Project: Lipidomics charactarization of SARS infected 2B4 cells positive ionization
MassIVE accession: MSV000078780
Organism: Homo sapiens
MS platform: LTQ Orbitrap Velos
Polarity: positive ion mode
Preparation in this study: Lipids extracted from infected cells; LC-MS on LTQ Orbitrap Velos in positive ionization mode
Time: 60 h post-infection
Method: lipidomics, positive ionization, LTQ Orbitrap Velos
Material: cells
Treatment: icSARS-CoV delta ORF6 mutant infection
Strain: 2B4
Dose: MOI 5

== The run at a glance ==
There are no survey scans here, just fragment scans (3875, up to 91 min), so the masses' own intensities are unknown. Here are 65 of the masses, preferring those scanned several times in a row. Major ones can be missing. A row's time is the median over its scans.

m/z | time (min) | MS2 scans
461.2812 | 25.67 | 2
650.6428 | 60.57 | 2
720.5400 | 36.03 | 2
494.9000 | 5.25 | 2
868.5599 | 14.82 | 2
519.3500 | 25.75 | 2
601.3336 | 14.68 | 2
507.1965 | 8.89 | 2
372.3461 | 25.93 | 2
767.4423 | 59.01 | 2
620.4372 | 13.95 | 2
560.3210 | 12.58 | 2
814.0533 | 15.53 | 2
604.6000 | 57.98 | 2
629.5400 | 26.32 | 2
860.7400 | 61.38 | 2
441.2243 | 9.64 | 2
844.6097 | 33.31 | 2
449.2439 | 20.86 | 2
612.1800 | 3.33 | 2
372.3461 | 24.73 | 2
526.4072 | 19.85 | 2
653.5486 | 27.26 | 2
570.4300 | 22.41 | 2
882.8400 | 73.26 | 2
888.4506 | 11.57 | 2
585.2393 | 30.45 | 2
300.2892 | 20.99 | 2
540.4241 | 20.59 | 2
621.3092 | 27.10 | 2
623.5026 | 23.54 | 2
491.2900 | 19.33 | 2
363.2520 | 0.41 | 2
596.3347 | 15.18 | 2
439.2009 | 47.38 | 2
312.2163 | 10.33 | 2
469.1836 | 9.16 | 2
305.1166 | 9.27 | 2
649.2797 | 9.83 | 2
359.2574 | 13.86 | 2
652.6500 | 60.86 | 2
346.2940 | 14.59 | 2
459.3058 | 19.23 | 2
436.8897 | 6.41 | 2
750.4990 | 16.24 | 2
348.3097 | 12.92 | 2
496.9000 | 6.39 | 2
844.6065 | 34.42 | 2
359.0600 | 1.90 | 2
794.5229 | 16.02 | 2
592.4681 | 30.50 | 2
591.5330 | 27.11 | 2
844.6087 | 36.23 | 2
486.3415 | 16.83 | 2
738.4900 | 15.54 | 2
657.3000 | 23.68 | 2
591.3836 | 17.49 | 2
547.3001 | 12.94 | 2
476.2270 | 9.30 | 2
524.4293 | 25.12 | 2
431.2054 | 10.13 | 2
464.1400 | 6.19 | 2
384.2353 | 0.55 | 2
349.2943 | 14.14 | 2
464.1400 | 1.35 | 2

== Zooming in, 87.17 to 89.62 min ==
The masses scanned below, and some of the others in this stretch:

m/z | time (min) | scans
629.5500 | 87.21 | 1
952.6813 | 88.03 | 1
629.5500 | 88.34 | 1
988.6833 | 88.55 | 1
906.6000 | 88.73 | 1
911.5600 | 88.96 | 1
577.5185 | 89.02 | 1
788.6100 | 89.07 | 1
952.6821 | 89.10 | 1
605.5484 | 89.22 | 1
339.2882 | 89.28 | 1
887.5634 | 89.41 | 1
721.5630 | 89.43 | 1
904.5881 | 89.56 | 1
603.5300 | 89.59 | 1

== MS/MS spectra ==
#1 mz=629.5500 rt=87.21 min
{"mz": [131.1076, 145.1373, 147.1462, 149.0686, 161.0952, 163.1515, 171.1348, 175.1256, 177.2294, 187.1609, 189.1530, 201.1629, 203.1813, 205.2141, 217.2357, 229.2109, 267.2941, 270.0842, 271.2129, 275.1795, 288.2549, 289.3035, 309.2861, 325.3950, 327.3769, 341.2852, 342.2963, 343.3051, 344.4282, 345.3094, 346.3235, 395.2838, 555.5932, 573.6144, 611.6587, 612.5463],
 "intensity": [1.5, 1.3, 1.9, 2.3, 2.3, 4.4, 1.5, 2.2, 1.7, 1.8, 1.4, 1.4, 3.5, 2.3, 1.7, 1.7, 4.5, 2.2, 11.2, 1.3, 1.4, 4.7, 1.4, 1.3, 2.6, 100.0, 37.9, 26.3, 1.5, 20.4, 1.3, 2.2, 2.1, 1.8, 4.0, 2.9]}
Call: Ion formula probably C41H73O4+.
Peak formulas, by exact mass:
  341.2852 C24H37O+

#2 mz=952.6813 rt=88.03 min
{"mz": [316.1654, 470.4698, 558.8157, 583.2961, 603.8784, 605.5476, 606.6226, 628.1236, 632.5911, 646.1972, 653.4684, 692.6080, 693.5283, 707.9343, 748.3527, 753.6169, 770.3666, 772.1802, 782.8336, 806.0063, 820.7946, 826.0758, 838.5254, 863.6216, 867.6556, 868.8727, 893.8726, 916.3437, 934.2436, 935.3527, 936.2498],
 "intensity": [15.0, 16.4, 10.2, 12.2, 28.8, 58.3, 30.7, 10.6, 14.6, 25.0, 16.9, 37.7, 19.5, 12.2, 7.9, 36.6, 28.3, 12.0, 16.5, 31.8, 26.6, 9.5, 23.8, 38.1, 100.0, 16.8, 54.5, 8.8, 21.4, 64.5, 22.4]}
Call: Ion formula probably C50H99NO13P+.

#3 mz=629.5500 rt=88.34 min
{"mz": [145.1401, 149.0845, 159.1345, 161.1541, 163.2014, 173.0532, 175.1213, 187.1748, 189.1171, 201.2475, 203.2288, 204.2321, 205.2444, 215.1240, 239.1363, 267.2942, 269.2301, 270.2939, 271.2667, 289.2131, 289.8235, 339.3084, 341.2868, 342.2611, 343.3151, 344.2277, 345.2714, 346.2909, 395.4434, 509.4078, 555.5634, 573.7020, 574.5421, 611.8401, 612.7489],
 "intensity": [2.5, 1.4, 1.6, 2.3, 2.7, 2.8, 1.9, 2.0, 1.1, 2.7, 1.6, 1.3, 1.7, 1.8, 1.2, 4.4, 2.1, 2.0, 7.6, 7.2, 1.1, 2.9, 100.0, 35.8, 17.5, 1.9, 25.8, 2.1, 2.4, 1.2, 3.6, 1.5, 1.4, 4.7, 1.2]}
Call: Ion formula probably C41H73O4+.

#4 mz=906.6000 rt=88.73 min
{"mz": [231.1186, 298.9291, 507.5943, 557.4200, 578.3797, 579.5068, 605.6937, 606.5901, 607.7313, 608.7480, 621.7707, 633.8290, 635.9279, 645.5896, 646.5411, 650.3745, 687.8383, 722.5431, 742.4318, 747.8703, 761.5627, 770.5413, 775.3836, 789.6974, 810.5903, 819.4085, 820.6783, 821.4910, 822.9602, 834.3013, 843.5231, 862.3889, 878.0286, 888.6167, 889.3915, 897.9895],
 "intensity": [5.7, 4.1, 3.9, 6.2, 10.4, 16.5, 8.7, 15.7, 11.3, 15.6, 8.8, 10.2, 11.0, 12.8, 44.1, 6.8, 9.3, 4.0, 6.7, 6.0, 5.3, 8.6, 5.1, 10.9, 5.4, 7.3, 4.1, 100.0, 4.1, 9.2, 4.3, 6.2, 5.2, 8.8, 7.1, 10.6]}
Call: Ion formula probably C47H89NO13P+. Another ion of the same compound would help confirm this.

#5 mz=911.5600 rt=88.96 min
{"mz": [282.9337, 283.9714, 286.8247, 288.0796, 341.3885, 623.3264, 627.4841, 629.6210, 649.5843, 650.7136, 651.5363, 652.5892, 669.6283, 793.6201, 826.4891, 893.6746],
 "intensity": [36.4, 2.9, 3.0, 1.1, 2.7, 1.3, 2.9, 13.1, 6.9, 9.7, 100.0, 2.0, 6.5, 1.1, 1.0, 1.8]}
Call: Tentatively the lipid PI 38:3 (C47H85O13P, [M+Na]+). A better scan would help confirm this.

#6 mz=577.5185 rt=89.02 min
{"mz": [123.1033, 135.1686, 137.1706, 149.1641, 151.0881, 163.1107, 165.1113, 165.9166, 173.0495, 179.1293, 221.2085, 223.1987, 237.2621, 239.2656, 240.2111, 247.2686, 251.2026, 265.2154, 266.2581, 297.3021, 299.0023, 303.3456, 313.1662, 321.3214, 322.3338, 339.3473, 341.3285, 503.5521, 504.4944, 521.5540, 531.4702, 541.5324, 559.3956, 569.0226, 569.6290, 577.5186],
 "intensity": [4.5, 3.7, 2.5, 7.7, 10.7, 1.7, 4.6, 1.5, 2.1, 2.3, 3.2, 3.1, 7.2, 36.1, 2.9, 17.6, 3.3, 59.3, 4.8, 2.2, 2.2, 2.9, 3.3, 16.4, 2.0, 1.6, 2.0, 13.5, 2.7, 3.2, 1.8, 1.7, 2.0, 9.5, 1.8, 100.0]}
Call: Ion formula probably C37H69O4+. A better scan would help confirm this.

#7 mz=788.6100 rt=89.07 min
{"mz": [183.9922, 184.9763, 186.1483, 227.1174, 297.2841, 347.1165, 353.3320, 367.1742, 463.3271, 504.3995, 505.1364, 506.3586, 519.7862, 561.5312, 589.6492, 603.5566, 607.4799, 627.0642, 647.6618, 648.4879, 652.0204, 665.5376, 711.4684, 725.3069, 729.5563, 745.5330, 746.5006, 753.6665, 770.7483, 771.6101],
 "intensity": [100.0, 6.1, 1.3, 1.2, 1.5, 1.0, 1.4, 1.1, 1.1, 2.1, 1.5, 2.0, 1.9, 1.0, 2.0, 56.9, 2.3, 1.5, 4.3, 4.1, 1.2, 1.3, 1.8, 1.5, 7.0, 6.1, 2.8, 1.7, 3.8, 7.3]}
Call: Ion formula probably C44H87NO8P+. A better scan would help confirm this.
Peak formulas, by exact mass:
  183.9922 C7H5O4P+•

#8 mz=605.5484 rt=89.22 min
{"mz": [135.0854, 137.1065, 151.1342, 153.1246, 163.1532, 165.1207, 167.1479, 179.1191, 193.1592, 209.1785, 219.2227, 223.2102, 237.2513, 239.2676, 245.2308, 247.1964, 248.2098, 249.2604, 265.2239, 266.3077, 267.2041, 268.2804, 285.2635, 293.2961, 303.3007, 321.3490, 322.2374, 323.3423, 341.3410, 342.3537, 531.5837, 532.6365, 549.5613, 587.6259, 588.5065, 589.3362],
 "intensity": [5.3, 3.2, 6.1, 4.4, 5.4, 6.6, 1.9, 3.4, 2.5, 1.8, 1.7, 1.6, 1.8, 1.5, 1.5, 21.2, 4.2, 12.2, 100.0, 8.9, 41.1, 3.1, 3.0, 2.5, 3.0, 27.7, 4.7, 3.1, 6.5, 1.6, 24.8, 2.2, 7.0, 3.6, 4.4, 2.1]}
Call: Ion formula C39H73O4+; adduct and structure open. A better scan would help confirm this.

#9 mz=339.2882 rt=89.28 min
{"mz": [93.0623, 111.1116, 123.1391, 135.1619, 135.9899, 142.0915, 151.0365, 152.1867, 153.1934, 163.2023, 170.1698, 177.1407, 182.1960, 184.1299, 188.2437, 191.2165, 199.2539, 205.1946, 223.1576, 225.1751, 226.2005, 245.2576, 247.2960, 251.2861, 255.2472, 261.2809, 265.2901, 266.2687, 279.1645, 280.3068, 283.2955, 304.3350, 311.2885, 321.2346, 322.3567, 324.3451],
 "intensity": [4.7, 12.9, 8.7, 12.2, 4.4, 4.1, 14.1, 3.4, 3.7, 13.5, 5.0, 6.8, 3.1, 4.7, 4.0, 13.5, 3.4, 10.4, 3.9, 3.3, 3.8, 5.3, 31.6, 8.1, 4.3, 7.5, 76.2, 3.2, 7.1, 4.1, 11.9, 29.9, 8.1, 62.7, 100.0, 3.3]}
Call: Ion formula probably C21H39O3+. Some main peaks are unassigned, so the spectrum may be mixed.

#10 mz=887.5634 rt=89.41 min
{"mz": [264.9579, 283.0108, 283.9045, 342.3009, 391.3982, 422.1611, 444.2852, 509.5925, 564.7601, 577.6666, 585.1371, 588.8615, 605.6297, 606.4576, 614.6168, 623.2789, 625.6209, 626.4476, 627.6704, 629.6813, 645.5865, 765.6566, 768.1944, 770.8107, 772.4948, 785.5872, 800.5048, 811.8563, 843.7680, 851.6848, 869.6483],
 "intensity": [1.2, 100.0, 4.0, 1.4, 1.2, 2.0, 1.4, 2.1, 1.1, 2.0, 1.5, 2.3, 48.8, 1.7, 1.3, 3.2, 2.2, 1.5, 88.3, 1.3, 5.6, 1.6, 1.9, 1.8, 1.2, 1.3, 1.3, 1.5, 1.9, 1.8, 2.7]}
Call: Ion formula probably C47H84O13P+. A better scan would help confirm this. Some main peaks are unassigned, so the spectrum may be mixed.

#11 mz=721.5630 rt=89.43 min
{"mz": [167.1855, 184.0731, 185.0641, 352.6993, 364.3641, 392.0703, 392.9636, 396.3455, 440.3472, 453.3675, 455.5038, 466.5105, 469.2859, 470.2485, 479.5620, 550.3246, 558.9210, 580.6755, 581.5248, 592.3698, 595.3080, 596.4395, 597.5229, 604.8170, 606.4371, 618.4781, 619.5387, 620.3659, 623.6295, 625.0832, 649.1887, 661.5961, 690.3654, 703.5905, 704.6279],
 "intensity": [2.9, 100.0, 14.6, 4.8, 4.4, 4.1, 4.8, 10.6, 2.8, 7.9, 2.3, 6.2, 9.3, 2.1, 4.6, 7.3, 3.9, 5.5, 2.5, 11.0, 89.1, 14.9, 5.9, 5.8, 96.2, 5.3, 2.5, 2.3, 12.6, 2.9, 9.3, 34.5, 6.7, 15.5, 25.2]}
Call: Tentatively the lipid SM 37:4;O2 (C42H79N2O6P, [M+H-H2O]+).

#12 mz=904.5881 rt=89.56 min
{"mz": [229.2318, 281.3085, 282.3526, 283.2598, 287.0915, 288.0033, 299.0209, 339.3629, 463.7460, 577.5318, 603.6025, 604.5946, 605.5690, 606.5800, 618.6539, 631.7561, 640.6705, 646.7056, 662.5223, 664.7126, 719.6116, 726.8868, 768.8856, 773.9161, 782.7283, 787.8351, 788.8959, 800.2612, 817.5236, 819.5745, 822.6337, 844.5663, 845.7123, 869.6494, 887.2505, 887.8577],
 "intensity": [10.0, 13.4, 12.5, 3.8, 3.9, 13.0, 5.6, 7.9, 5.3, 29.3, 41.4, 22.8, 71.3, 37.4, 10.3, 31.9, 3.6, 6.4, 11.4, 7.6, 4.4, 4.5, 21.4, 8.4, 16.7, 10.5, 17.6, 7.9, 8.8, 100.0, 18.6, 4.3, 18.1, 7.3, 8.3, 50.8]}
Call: Ion formula probably C47H87NO13P+. A better scan would help confirm this.

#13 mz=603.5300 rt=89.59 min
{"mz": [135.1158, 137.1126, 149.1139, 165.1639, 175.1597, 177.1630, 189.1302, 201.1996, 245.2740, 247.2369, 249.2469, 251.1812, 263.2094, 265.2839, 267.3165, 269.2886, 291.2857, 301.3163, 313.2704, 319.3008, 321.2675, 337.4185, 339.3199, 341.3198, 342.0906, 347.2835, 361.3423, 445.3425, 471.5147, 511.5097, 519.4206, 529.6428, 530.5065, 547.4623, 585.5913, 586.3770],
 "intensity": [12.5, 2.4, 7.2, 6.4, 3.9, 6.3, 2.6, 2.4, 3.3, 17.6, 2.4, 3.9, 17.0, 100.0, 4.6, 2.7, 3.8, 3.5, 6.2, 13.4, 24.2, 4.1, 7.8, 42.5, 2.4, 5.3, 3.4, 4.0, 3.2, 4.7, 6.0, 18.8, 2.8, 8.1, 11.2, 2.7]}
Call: Ion formula probably C39H71O4+. A better scan would help confirm this.

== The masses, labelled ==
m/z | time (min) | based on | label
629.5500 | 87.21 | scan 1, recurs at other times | tentatively C41H73O4+ (perhaps background, or a peak's tail)
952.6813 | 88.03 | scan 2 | tentatively C50H99NO13P+
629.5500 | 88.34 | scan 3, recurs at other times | tentatively C41H73O4+ (perhaps background, or a peak's tail)
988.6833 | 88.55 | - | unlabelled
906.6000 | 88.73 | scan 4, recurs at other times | tentatively C47H89NO13P+ (perhaps background, or a peak's tail)
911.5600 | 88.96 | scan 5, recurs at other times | tentatively PI 38:3, C47H85O13P [M+Na]+ (perhaps background, or a peak's tail)
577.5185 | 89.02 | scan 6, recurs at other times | tentatively C37H69O4+ (perhaps background, or a peak's tail)
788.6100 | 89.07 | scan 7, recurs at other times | tentatively C44H87NO8P+ (perhaps background, or a peak's tail)
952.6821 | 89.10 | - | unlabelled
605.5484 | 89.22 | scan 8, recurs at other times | probably C39H73O4+ (perhaps background, or a peak's tail)
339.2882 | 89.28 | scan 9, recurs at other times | tentatively C21H39O3+ (the spectrum may be mixed) (perhaps background, or a peak's tail)
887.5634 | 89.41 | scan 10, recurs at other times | tentatively C47H84O13P+ (the spectrum may be mixed) (perhaps background, or a peak's tail)
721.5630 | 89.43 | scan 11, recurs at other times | tentatively SM 37:4;O2, C42H79N2O6P [M+H-H2O]+ (perhaps background, or a peak's tail)
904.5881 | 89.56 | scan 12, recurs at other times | tentatively C47H87NO13P+ (perhaps background, or a peak's tail)
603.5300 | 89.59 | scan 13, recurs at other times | tentatively C39H71O4+ (perhaps background, or a peak's tail)